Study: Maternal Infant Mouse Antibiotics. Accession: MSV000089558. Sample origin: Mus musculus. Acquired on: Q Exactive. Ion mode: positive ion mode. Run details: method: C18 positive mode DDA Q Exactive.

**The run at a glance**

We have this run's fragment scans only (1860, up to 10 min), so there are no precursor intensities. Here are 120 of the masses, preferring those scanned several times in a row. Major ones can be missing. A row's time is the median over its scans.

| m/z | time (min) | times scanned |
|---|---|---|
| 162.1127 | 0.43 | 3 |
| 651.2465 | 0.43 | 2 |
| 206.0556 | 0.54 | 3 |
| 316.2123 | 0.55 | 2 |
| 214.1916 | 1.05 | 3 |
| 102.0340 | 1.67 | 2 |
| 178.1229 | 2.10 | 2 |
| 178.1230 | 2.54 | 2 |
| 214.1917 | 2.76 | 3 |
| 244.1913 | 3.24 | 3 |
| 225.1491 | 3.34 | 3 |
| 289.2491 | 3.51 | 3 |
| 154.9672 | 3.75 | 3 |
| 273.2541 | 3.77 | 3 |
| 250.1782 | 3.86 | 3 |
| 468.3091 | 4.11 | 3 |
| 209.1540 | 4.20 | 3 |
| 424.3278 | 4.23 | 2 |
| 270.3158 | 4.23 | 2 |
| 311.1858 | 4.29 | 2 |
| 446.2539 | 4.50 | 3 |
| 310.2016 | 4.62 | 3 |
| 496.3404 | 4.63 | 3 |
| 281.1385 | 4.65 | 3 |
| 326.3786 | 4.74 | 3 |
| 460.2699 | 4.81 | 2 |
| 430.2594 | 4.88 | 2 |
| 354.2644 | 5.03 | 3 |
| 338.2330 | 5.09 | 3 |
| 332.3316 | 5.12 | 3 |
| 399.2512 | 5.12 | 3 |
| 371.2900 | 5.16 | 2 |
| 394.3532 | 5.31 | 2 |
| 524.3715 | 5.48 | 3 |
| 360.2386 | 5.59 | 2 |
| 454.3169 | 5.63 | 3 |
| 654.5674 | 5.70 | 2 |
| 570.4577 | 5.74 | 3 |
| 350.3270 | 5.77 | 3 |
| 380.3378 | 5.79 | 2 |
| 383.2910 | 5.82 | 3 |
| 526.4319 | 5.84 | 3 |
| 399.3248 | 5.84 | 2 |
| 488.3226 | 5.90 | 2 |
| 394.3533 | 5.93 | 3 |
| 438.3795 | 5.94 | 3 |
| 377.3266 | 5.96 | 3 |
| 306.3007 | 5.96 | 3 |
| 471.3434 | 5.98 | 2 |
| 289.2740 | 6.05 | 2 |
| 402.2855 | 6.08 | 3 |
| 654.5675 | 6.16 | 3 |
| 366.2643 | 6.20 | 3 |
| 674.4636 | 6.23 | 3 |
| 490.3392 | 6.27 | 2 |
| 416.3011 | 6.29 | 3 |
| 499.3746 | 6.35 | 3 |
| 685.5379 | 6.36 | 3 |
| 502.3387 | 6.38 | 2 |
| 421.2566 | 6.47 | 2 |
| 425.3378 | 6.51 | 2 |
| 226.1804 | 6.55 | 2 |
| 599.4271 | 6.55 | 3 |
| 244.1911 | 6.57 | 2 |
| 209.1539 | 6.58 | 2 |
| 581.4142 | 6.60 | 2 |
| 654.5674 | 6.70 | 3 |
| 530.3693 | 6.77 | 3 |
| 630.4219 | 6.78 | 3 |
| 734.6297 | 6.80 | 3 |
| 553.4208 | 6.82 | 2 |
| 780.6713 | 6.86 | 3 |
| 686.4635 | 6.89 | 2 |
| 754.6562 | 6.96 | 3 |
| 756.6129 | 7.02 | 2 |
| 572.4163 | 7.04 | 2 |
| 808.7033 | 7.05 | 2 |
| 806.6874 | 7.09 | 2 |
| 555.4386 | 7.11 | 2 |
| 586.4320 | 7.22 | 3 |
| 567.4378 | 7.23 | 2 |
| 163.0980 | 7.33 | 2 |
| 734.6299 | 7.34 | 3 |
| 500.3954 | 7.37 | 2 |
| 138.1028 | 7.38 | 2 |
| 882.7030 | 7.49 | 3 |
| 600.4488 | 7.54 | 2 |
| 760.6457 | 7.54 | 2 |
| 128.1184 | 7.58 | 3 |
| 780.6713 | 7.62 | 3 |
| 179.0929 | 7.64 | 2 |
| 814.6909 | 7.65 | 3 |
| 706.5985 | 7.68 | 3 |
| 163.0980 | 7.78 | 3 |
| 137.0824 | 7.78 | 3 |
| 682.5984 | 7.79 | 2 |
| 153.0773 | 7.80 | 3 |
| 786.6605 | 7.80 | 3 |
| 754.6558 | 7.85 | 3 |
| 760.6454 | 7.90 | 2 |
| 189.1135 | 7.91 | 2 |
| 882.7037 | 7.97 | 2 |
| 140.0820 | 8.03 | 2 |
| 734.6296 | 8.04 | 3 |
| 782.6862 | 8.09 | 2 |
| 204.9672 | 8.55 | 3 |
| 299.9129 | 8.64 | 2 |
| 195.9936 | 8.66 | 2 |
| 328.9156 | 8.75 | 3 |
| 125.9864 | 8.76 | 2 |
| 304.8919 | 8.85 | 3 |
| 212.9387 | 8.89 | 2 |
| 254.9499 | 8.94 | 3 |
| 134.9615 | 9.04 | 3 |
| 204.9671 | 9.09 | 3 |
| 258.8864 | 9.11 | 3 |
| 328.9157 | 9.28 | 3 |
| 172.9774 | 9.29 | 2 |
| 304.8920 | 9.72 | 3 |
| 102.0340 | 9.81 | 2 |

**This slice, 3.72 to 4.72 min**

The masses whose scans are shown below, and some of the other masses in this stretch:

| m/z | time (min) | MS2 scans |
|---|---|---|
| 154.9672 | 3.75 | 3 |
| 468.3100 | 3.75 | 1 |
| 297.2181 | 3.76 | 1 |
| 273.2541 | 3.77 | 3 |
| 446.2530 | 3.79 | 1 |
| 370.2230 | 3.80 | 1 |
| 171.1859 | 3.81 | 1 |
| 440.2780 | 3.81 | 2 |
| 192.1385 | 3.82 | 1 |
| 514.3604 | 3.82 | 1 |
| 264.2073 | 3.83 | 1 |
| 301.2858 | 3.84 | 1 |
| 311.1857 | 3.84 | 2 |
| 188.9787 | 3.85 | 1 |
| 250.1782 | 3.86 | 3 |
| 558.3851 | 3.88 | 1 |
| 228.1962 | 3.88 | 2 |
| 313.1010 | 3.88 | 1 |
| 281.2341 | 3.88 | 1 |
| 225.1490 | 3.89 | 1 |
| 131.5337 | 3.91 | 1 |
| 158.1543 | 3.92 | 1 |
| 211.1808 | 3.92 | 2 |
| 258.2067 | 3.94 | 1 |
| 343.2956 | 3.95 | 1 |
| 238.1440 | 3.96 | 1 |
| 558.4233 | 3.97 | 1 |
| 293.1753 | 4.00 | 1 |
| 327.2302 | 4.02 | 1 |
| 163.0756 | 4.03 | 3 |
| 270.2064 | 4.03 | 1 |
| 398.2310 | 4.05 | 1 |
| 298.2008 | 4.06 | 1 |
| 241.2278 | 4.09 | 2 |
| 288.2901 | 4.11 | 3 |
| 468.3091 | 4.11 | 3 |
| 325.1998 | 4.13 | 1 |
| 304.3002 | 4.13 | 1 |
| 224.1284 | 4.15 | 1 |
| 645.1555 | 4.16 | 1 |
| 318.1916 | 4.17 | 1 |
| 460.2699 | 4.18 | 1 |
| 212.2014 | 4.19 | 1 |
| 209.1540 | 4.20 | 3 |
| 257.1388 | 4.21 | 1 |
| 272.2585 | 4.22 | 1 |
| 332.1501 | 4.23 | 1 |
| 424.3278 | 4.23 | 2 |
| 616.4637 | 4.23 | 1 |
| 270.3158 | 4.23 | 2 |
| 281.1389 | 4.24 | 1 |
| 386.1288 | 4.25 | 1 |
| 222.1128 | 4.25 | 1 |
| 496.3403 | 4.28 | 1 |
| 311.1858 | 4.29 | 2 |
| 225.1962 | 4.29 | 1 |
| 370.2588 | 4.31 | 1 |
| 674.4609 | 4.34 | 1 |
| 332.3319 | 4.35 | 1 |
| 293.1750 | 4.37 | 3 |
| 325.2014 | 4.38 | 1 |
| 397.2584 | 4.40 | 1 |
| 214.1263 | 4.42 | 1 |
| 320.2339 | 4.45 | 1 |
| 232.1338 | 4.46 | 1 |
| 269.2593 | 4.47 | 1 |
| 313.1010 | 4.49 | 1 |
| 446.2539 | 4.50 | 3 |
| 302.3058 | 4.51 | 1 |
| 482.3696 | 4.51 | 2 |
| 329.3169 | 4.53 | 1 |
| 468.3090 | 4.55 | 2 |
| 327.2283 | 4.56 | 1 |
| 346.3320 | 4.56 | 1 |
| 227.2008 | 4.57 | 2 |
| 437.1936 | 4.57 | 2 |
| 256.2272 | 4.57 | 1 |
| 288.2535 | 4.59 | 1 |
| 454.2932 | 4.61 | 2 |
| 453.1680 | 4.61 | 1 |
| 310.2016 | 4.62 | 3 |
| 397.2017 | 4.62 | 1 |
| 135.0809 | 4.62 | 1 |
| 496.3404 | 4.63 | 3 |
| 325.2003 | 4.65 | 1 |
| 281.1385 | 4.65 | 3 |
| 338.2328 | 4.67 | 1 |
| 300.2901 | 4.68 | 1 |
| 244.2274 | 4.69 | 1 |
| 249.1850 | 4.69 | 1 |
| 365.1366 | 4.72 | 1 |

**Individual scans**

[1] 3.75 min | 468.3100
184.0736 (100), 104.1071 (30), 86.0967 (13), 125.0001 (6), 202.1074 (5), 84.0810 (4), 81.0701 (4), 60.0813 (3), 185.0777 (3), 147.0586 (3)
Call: lysophosphatidylcholine; LPC 14:0; C22H46NO7P; [M+H]+. The spectrum gives chain length, not branching or attachment site.
Peaks: 84.0810 = C5H10N+; 86.0967 = C5H12N+; 104.1071 = C5H14NO+; 125.0001 = C2H6O4P+; 184.0736 = C5H15NO4P+; 202.1074 = C9H16NO4+

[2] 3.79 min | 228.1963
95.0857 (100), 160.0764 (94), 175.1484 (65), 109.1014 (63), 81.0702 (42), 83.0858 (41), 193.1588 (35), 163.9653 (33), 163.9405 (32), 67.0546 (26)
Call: The ion is C13H26NO2+.
Peaks: 67.0546 = C5H7+; 81.0702 = C6H9+; 83.0858 = C6H11+; 95.0857 = C7H11+; 109.1014 = C8H13+; 175.1484 = C13H19+ (loss of 2 H2O + NH3); 193.1588 = C13H21O+ (loss of H2O + NH3)

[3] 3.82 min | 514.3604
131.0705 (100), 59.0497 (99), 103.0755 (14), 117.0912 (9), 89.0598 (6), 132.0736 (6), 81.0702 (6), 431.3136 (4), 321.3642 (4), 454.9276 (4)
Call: C24H52NO10+; most likely C24H48O10 as [M+NH4]+. No structure assigned.
Peaks: 59.0497 = C3H7O+; 81.0702 = C6H9+; 89.0598 = C4H9O2+; 103.0755 = C5H11O2+; 117.0912 = C6H13O2+; 131.0705 = C6H11O3+
Possible structures for C24H48O10 [M+NH4]+ (probability): CC(O)COC(C)COC(C)COC(C)COC(C)COC(C)COC(C)COC(C)C(=O)O (in silico) (16%); CC(O)COC(C)COC(C)COC(C)C(=O)OC(C)COC(C)COC(C)COC(C)CO (8%); CC(O)COC(C)COC(C)COC(C)COC(C)COC(C)COC(C)COCCC(=O)O (4%); something else (72%)

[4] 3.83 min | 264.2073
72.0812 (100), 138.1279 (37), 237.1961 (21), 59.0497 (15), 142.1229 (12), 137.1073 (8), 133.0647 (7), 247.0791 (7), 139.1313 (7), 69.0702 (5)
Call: The ion is C15H26N3O+.
Peaks: 59.0497 = C3H7O+; 69.0702 = C5H9+; 72.0812 = C4H10N+; 133.0647 = C9H9O+; 137.1073 = C8H13N2+; 138.1279 = C9H16N+; 142.1229 = C8H16NO+; 237.1961 = C14H25N2O+ (loss of HCN)

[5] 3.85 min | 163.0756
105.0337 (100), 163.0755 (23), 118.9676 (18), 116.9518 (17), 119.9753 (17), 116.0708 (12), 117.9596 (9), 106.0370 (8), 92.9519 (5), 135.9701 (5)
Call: The ion is C10H11O2+.
Peaks: 105.0337 = C7H5O+ (loss of C3H6O); 163.0755 = precursor
Possible structures for C10H10O2 [M+H]+ (probability): Benzoylacetone, CC(=O)CC(=O)c1ccccc1 (34%); Allyl benzoate, C=CCOC(=O)c1ccccc1 (18%); something else (48%)

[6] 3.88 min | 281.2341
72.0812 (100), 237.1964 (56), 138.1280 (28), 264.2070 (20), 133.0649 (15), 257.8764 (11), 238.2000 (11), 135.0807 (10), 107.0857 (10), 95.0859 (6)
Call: Ion formula probably C15H29N4O+.
Peaks: 72.0812 = C4H10N+; 95.0859 = C7H11+; 107.0857 = C8H11+; 133.0649 = C9H9O+; 135.0807 = C9H11O+; 138.1280 = C9H16N+; 237.1964 = C14H25N2O+ (loss of CH4N2); 264.2070 = C15H26N3O+ (loss of NH3)

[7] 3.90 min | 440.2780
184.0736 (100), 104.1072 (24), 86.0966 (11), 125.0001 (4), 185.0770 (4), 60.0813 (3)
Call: Level 3: LPC 12:0 | C20H42NO7P | [M+H]+.
Peaks: 86.0966 = C5H12N+; 104.1072 = C5H14NO+; 125.0001 = C2H6O4P+; 184.0736 = C5H15NO4P+

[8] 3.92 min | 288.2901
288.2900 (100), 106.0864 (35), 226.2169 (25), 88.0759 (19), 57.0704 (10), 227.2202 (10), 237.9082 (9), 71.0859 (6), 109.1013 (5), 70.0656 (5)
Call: The ion is C17H38NO2+.
Peaks: 57.0704 = C4H9+; 70.0656 = C4H8N+; 71.0859 = C5H11+; 88.0759 = C4H10NO+; 106.0864 = C4H12NO2+; 109.1013 = C8H13+; 226.2169 = C14H28NO+; 288.2900 = precursor

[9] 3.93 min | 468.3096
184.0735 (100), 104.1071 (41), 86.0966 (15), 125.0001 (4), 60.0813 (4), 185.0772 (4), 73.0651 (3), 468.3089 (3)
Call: lysophosphatidylcholine; LPC 14:0; C22H46NO7P; [M+H]+.
Peaks: 86.0966 = C5H12N+; 104.1071 = C5H14NO+; 125.0001 = C2H6O4P+; 184.0735 = C5H15NO4P+; 468.3089 = precursor

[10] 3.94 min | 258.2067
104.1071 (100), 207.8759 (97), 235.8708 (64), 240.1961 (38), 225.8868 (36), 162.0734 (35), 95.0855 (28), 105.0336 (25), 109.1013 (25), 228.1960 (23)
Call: The ion is C14H28NO3+.
Peaks: 95.0855 = C7H11+; 105.0336 = C7H5O+; 109.1013 = C8H13+; 228.1960 = C13H26NO2+ (loss of CH2O); 240.1961 = C14H26NO2+ (loss of H2O)

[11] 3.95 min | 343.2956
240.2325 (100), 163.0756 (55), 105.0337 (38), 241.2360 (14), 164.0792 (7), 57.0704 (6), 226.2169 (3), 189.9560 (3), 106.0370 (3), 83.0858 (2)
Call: The ion is C19H39N2O3+. Likely class: Carboxylic acids and derivatives.
Peaks: 57.0704 = C4H9+; 105.0337 = C7H5O+; 163.0756 = C10H11O2+; 240.2325 = C15H30NO+

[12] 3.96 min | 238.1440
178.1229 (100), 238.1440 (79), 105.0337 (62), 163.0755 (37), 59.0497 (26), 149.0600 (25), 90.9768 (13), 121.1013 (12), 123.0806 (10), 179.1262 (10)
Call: The ion is C13H20NO3+.
Peaks: 59.0497 = C3H7O+; 105.0337 = C7H5O+; 121.1013 = C9H13+; 123.0806 = C8H11O+; 149.0600 = C9H9O2+ (loss of C4H11NO); 163.0755 = C10H11O2+ (loss of C3H9NO); 178.1229 = C11H16NO+ (loss of C2H4O2); 238.1440 = precursor

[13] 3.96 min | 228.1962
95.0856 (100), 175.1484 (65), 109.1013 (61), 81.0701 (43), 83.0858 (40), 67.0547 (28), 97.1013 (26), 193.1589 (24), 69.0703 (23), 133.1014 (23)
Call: The ion is C13H26NO2+.
Peaks: 67.0547 = C5H7+; 69.0703 = C5H9+; 81.0701 = C6H9+; 83.0858 = C6H11+; 95.0856 = C7H11+; 97.1013 = C7H13+; 109.1013 = C8H13+; 133.1014 = C10H13+; 175.1484 = C13H19+ (loss of 2 H2O + NH3); 193.1589 = C13H21O+ (loss of H2O + NH3)

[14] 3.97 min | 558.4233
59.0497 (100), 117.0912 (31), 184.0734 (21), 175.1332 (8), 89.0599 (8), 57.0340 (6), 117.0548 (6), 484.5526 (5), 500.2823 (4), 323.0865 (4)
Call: PPG (9), CC(O)COC(C)COC(C)COC(C)COC(C)COC(C)COC(C)COC(C)COC(C)CO; C27H56O10, [M+NH4]+. No standard was run. Likely class: Organooxygen compounds.
Peaks: 57.0340 = C3H5O+; 59.0497 = C3H7O+; 89.0599 = C4H9O2+; 117.0548 = C5H9O3+; 117.0912 = C6H13O2+; 175.1332 = C9H19O3+
Possible structures for C27H56O10 [M+NH4]+ (probability): PPG (9), CC(O)COC(C)COC(C)COC(C)COC(C)COC(C)COC(C)COC(C)COC(C)CO (92%); something else (8%)

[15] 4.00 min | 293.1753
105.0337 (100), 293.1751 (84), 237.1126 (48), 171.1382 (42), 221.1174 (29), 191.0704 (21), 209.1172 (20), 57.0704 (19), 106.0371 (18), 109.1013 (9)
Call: C17H25O4+; most likely C17H24O4 as [M+H]+. No structure assigned.
Peaks: 57.0704 = C4H9+; 105.0337 = C7H5O+; 109.1013 = C8H13+; 171.1382 = C10H19O2+; 191.0704 = C11H11O3+; 209.1172 = C12H17O3+ (loss of C5H8O); 221.1174 = C13H17O3+ (loss of C4H8O); 237.1126 = C13H17O4+ (loss of C4H8); 293.1751 = precursor

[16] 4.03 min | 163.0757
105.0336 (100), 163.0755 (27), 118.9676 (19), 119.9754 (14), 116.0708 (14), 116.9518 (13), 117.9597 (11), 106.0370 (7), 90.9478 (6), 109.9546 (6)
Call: The ion is C10H11O2+. Possibly formed in the source.
Peaks: 105.0336 = C7H5O+ (loss of C3H6O); 163.0755 = precursor

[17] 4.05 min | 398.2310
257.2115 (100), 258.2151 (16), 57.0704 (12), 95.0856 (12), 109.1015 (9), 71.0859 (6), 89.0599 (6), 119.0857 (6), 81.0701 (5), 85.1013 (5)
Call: Level 3: LPE 12:0 | C17H36NO7P | [M+H]+. The spectrum gives chain length, not branching or attachment site.
Peaks: 57.0704 = C4H9+; 71.0859 = C5H11+; 81.0701 = C6H9+; 85.1013 = C6H13+; 89.0599 = C4H9O2+; 95.0856 = C7H11+; 109.1015 = C8H13+; 119.0857 = C9H11+; 257.2115 = C15H29O3+

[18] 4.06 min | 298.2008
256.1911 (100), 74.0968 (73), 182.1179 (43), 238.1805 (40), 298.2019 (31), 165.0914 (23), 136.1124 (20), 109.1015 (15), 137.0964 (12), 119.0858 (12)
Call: The ion is C16H28NO4+.
Peaks: 74.0968 = C4H12N+; 109.1015 = C8H13+; 119.0858 = C9H11+; 136.1124 = C9H14N+; 137.0964 = C9H13O+; 165.0914 = C10H13O2+; 182.1179 = C10H16NO2+; 238.1805 = C14H24NO2+ (loss of C2H4O2); 256.1911 = C14H26NO3+ (loss of C2H2O); 298.2019 = precursor

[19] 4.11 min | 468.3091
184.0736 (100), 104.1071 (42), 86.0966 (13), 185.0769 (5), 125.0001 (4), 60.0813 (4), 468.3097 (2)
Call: Lipid: LPC 14:0 (C22H46NO7P, [M+H]+). The spectrum gives chain length, not branching or attachment site.
Peaks: 86.0966 = C5H12N+; 104.1071 = C5H14NO+; 125.0001 = C2H6O4P+; 184.0736 = C5H15NO4P+; 468.3097 = precursor

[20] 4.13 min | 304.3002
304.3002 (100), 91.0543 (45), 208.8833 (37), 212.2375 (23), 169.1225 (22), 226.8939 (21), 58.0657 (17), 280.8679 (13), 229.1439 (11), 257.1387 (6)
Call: The ion is C21H38N+. A better scan would help confirm this.

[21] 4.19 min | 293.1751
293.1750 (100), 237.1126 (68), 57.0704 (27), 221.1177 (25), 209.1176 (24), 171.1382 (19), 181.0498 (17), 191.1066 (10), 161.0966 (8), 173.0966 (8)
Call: The ion is C17H25O4+.
Peaks: 57.0704 = C4H9+; 161.0966 = C11H13O+; 171.1382 = C10H19O2+; 173.0966 = C12H13O+; 181.0498 = C9H9O4+; 191.1066 = C12H15O2+; 209.1176 = C12H17O3+ (loss of C5H8O); 221.1177 = C13H17O3+ (loss of C4H8O); 237.1126 = C13H17O4+ (loss of C4H8); 293.1750 = precursor

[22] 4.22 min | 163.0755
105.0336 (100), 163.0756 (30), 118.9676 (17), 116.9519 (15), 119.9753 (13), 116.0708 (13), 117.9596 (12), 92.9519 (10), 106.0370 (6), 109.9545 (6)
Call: The ion is C10H11O2+.
Peaks: 105.0336 = C7H5O+ (loss of C3H6O); 163.0756 = precursor
Possible structures for C10H10O2 [M+H]+ (probability): Benzoylacetone, CC(=O)CC(=O)c1ccccc1 (34%); Allyl benzoate, C=CCOC(=O)c1ccccc1 (18%); something else (48%)

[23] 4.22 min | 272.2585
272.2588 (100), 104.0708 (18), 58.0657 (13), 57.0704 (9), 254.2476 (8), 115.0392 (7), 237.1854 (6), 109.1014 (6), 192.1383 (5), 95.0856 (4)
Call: The ion is C16H34NO2+.
Peaks: 57.0704 = C4H9+; 58.0657 = C3H8N+; 95.0856 = C7H11+; 104.0708 = C4H10NO2+; 109.1014 = C8H13+; 254.2476 = C16H32NO+ (loss of H2O); 272.2588 = precursor
Possible structures (probability): 2-(Dodecyldimethylammonio)acetate, CCCCCCCCCCCC[N+](C)(C)CC(=O)[O-] as [M+H]+ (25%); Dodecyl methacrylate, C=C(C)C(=O)OCCCCCCCCCCCC as [M+NH4]+ (3%); something else (72%)

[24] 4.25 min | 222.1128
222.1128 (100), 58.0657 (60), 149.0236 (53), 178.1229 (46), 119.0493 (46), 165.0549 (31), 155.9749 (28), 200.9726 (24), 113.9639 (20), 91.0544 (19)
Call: The ion is C12H16NO3+.
Peaks: 58.0657 = C3H8N+; 91.0544 = C7H7+; 119.0493 = C8H7O+; 149.0236 = C8H5O3+ (loss of C4H11N); 165.0549 = C9H9O3+ (loss of C3H7N); 178.1229 = C11H16NO+ (loss of CO2); 222.1128 = precursor
Possible structures for C12H16NO3 [M]+ (probability): C[N+](C)(C)CC(=O)c1ccc(C(=O)O)cc1 (in silico) (10%); [2-(1,3-benzodioxol-5-yl)-2-oxoethyl]-trimethylazanium, C[N+](C)(C)CC(=O)c1ccc2c(c1)OCO2 (3%); something else (87%)

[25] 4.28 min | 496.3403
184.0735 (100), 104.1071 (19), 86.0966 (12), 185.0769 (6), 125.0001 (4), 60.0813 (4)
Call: lysophosphatidylcholine; LPC 16:0; C24H50NO7P; [M+H]+. Branching and the place of the chain on the backbone are not determined.
Peaks: 86.0966 = C5H12N+; 104.1071 = C5H14NO+; 125.0001 = C2H6O4P+; 184.0735 = C5H15NO4P+

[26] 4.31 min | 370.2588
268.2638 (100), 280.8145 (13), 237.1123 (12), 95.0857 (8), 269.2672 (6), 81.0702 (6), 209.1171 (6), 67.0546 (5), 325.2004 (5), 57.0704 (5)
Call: Ion formula probably C20H36NO5+. This spectrum alone may not be enough to confirm it.
Peaks: 57.0704 = C4H9+; 67.0546 = C5H7+; 81.0702 = C6H9+; 95.0857 = C7H11+; 209.1171 = C12H17O3+; 268.2638 = C17H34NO+

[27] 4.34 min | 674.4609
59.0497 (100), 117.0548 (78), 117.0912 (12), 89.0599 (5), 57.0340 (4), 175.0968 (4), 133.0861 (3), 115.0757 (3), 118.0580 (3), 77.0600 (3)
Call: Ion formula probably C39H64NO8+. This spectrum alone may not be enough to confirm it.
Peaks: 57.0340 = C3H5O+; 59.0497 = C3H7O+; 117.0548 = C5H9O3+; 117.0912 = C6H13O2+
Possible structures for C39H60O8 [M+NH4]+ (probability): CC(C)(C)c1cc(CCC(=O)OCC(CO)(CO)COC(=O)CCc2cc(C(C)(C)C)c(O)c(C(C)(C)C)c2)cc(C(C)(C)C)c1O (40%); something else (60%)

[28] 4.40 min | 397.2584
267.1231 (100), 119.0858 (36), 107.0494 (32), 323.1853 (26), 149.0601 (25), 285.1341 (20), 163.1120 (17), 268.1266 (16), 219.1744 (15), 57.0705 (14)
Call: [M+H]+ of C22H36O6; best candidate, uncertain: CC(C)(C)c1cc(CCC(=O)OCC(CO)(CO)CO)cc(C(C)(C)C)c1O.
Peaks: 57.0705 = C4H9+; 107.0494 = C7H7O+; 119.0858 = C9H11+; 149.0601 = C9H9O2+; 163.1120 = C11H15O+; 219.1744 = C15H23O+; 267.1231 = C14H19O5+; 285.1341 = C14H21O6+; 323.1853 = C18H27O5+ (loss of C4H10O)
Possible structures for C22H36O6 [M+H]+ (probability): CC(C)(C)c1cc(CCC(=O)OCC(CO)(CO)CO)cc(C(C)(C)C)c1O (66%); CC(C)(C)c1cc(CCC(=O)C(O)C(CO)(CO)CO)cc(C(C)(C)C)c1O (3%); something else (31%)

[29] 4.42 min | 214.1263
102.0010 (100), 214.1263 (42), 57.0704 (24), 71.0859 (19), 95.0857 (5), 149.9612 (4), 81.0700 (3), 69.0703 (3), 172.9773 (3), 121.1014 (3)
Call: Octhilinone, CCCCCCCCn1sccc1=O; C11H19NOS, [M+H]+. No standard was run.
Peaks: 57.0704 = C4H9+; 71.0859 = C5H11+; 95.0857 = C7H11+; 102.0010 = C3H4NOS+; 214.1263 = precursor
Possible structures for C11H19NOS [M+H]+ (probability): Octhilinone, CCCCCCCCn1sccc1=O (93%); something else (7%)

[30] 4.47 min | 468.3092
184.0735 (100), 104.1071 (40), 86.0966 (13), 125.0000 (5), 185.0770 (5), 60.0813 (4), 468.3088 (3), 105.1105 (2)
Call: [M+H]+ of LPC 14:0, C22H46NO7P (rule-based lipid annotation). Branching and the place of the chain on the backbone are not determined.
Peaks: 86.0966 = C5H12N+; 104.1071 = C5H14NO+; 125.0000 = C2H6O4P+; 184.0735 = C5H15NO4P+; 468.3088 = precursor

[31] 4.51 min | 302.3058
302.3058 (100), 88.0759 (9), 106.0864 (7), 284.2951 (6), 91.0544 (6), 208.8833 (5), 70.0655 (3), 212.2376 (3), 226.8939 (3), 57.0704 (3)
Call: The ion is C18H40NO2+. Likely class: Fatty Acyls.
Peaks: 57.0704 = C4H9+; 212.2376 = C14H30N+ (loss of C4H10O2); 284.2951 = C18H38NO+ (loss of H2O); 302.3058 = precursor

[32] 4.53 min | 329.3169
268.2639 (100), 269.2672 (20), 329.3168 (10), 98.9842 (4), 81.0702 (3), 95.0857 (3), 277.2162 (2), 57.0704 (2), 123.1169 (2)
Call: [M+H]+ of C19H40N2O2; probably N,N-dimethyl-3-(tetradecanoylamino)propan-1-amine oxide, CCCCCCCCCCCCCC(=O)NCCC[N+](C)(C)[O-] or a near isomer. Likely class: Fatty Acyls.
Peaks: 268.2639 = C17H34NO+ (loss of C2H7NO); 329.3168 = precursor

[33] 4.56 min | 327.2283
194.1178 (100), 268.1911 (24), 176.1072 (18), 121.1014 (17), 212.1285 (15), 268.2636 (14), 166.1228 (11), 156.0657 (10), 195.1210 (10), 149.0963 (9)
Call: C17H31N2O4+; most likely C17H27NO4 as [M+NH4]+. No structure assigned.
Peaks: 121.1014 = C9H13+; 149.0963 = C10H13O+; 156.0657 = C7H10NO3+; 166.1228 = C10H16NO+; 176.1072 = C11H14NO+; 194.1178 = C11H16NO2+; 212.1285 = C11H18NO3+; 268.1911 = C15H26NO3+ (loss of C2H5NO)

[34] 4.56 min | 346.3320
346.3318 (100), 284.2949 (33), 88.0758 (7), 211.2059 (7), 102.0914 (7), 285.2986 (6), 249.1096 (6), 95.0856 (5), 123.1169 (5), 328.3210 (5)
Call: Ion formula probably C20H44NO3+.
Peaks: 88.0758 = C4H10NO+; 95.0856 = C7H11+; 102.0914 = C5H12NO+; 123.1169 = C9H15+; 284.2949 = C18H38NO+ (loss of C2H6O2); 328.3210 = C20H42NO2+ (loss of H2O); 346.3318 = precursor

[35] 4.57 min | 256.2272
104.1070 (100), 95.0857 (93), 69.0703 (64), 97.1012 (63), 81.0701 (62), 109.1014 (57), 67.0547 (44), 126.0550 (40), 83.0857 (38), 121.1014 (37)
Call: The ion is C15H30NO2+.
Peaks: 67.0547 = C5H7+; 69.0703 = C5H9+; 81.0701 = C6H9+; 83.0857 = C6H11+; 95.0857 = C7H11+; 97.1012 = C7H13+; 109.1014 = C8H13+; 121.1014 = C9H13+

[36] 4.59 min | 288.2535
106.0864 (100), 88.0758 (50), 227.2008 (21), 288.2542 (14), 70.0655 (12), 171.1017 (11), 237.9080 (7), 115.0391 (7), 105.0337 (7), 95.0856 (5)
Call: Tentative: Lauryl diethanolamide (C16H33NO3, [M+H]+), CCCCCCCCCCCC(=O)N(CCO)CCO, or a close isomer. The spectrum does not place double bonds or branches.
Peaks: 70.0655 = C4H8N+; 88.0758 = C4H10NO+; 95.0856 = C7H11+; 106.0864 = C4H12NO2+; 227.2008 = C14H27O2+ (loss of C2H7NO); 288.2542 = precursor

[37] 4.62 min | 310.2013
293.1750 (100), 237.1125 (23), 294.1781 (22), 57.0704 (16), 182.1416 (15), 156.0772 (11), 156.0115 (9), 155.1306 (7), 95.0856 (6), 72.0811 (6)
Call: C17H28NO4+; most likely C17H24O4 as [M+NH4]+. No structure assigned.
Peaks: 57.0704 = C4H9+; 95.0856 = C7H11+; 237.1125 = C13H17O4+ (loss of C4H11N); 293.1750 = C17H25O4+ (loss of NH3)

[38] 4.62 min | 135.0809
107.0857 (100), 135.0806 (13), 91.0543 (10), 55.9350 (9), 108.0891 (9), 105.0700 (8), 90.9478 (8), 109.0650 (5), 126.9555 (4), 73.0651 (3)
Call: The ion is C9H11O+. Likely class: Benzene and substituted derivatives. Possibly formed in the source.
Peaks: 91.0543 = C7H7+ (loss of C2H4O); 105.0700 = C8H9+ (loss of CH2O); 107.0857 = C8H11+ (loss of CO); 109.0650 = C7H9O+ (loss of C2H2); 135.0806 = precursor

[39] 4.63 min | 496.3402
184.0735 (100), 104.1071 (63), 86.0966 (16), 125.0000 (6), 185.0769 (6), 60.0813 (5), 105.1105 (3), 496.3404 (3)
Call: LPC 16:0, C24H50NO7P, [M+H]+; lysophosphatidylcholine by its class-specific fragments.
Peaks: 60.0813 = C3H10N+; 86.0966 = C5H12N+; 104.1071 = C5H14NO+; 125.0000 = C2H6O4P+; 184.0735 = C5H15NO4P+; 496.3404 = precursor

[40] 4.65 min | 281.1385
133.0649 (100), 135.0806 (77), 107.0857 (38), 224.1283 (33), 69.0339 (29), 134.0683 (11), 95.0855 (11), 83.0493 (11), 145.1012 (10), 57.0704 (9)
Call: The ion is C15H21O5+.
Peaks: 57.0704 = C4H9+; 69.0339 = C4H5O+; 83.0493 = C5H7O+; 95.0855 = C7H11+; 107.0857 = C8H11+; 133.0649 = C9H9O+; 135.0806 = C9H11O+; 145.1012 = C11H13+

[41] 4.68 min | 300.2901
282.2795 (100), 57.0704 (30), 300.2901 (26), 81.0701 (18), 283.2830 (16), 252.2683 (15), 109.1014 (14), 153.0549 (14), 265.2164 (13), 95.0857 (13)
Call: The ion is C18H38NO2+.
Peaks: 57.0704 = C4H9+; 81.0701 = C6H9+; 95.0857 = C7H11+; 109.1014 = C8H13+; 252.2683 = C17H34N+ (loss of CH4O2); 282.2795 = C18H36NO+ (loss of H2O); 300.2901 = precursor

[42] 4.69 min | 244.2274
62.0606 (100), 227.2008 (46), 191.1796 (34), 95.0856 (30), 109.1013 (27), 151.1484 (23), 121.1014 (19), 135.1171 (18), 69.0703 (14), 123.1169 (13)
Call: N-acylethanolamine; NAE 12:0; C14H29NO2; [M+H]+.
Peaks: 62.0606 = C2H8NO+; 69.0703 = C5H9+; 95.0856 = C7H11+; 109.1013 = C8H13+; 121.1014 = C9H13+; 123.1169 = C9H15+; 151.1484 = C11H19+; 191.1796 = C14H23+ (loss of 2 H2O + NH3); 227.2008 = C14H27O2+ (loss of NH3)

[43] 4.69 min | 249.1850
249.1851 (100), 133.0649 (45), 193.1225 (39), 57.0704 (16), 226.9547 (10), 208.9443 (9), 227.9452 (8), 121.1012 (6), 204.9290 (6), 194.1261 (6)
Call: C16H25O2+; most likely C16H24O2 as [M+H]+. No structure assigned.
Peaks: 57.0704 = C4H9+; 121.1012 = C9H13+; 133.0649 = C9H9O+; 193.1225 = C12H17O2+ (loss of C4H8); 249.1851 = precursor
Possible structures for C16H24O2 [M+H]+ (probability): 3',5'-Bis(tert-butyl)-4'-hydroxyacetophenone, CC(=O)c1cc(C(C)(C)C)c(O)c(C(C)(C)C)c1 (17%); 1-(3,5-dibutyl-4-hydroxyphenyl)ethanone, CCCCc1cc(C(C)=O)cc(CCCC)c1O (5%); something else (78%)

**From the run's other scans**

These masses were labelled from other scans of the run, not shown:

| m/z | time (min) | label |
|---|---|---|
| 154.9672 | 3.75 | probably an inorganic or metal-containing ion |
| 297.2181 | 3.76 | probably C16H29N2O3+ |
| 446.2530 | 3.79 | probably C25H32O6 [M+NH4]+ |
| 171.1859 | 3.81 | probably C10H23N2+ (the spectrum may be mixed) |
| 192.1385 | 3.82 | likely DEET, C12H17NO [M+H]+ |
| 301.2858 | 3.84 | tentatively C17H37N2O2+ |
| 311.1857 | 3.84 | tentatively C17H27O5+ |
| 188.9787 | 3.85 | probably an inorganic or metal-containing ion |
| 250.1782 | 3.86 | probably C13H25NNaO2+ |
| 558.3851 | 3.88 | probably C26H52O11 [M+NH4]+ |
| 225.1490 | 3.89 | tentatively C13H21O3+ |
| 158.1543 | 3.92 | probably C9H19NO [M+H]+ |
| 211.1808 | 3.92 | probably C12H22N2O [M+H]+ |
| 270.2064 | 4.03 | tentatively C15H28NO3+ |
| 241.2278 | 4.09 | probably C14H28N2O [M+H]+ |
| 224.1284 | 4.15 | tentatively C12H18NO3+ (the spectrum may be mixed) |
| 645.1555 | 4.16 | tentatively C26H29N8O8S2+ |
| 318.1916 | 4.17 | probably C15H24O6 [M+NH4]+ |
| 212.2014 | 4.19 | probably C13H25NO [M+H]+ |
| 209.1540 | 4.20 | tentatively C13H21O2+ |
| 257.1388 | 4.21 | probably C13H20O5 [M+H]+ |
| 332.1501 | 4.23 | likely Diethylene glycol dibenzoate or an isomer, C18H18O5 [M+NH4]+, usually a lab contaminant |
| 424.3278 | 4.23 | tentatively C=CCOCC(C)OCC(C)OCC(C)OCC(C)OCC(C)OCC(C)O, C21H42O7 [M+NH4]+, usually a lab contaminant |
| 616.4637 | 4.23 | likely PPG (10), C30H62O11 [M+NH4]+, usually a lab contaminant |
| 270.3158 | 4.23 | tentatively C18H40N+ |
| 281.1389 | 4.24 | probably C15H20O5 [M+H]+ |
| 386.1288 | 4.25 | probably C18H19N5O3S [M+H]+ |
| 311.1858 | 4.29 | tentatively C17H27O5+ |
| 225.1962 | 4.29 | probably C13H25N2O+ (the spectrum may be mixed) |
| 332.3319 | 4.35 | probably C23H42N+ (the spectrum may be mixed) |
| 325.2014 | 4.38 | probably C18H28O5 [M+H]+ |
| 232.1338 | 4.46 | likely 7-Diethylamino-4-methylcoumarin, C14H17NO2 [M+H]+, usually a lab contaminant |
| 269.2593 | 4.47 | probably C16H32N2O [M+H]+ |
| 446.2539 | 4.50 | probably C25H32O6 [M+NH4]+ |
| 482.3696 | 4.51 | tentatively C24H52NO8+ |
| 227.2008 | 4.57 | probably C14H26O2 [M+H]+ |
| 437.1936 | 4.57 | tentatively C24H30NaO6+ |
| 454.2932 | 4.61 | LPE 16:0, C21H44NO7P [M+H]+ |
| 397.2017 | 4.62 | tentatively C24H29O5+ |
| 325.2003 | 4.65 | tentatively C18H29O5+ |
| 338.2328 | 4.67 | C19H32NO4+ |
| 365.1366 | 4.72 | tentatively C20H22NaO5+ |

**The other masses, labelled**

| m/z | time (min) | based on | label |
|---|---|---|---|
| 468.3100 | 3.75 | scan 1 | LPC 14:0, C22H46NO7P [M+H]+ |
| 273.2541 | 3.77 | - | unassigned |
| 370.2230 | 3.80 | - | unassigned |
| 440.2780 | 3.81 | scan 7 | LPC 12:0, C20H42NO7P [M+H]+ |
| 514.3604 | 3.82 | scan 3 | probably C24H48O10 [M+NH4]+ |
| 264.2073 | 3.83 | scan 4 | C15H26N3O+ |
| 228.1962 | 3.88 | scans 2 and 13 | C13H26NO2+ |
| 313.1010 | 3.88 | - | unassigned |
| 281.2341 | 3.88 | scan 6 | tentatively C15H29N4O+ |
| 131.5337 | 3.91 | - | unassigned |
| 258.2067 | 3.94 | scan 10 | C14H28NO3+ |
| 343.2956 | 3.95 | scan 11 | C19H39N2O3+ |
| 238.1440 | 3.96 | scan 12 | C13H20NO3+ |
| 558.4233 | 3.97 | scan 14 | PPG (9), C27H56O10 [M+NH4]+, usually a lab contaminant |
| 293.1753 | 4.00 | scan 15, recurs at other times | probably C17H24O4 [M+H]+ (perhaps background, or a peak's tail) |
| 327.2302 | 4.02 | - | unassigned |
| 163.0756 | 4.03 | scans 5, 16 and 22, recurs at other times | C10H11O2+ (perhaps background, or a peak's tail) |
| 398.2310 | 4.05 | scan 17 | LPE 12:0, C17H36NO7P [M+H]+ |
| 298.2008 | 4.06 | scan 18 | C16H28NO4+ |
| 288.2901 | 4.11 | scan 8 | C17H38NO2+ |
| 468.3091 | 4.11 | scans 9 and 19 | LPC 14:0, C22H46NO7P [M+H]+ |
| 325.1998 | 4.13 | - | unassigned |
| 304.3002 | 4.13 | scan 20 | probably C21H38N+ |
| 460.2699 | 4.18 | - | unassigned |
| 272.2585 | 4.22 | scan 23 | C16H34NO2+ |
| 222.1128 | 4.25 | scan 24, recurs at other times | C12H16NO3+ (perhaps background, or a peak's tail) |
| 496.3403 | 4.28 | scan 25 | LPC 16:0, C24H50NO7P [M+H]+ |
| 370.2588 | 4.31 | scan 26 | tentatively C20H36NO5+ |
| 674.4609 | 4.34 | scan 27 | tentatively C39H64NO8+ |
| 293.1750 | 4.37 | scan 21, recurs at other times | C17H25O4+ (perhaps background, or a peak's tail) |
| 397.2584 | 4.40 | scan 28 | tentatively CC(C)(C)c1cc(CCC(=O)OCC(CO)(CO)CO)cc(C(C)(C)C)c1O, C22H36O6 [M+H]+, usually a lab contaminant |
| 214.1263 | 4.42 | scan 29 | Octhilinone, C11H19NOS [M+H]+, usually a lab contaminant |
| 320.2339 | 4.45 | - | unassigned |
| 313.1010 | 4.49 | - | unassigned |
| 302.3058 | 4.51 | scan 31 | C18H40NO2+ |
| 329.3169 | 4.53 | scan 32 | likely N,N-dimethyl-3-(tetradecanoylamino)propan-1-amine oxide or an isomer, C19H40N2O2 [M+H]+, usually a lab contaminant |
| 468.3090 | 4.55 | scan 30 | LPC 14:0, C22H46NO7P [M+H]+ |
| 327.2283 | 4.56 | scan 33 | probably C17H27NO4 [M+NH4]+ |
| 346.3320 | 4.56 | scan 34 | tentatively C20H44NO3+ |
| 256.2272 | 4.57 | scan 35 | C15H30NO2+ |
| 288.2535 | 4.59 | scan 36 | tentatively Lauryl diethanolamide or an isomer, C16H33NO3 [M+H]+, usually a lab contaminant |
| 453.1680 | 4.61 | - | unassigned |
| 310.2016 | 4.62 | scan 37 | probably C17H24O4 [M+NH4]+ |
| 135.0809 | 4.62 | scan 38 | C9H11O+ |
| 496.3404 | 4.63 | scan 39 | LPC 16:0, C24H50NO7P [M+H]+ |
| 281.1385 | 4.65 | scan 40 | C15H21O5+ |
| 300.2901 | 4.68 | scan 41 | C18H38NO2+ |
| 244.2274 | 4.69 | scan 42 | NAE 12:0, C14H29NO2 [M+H]+ |
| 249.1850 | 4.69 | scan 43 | probably C16H24O2 [M+H]+ |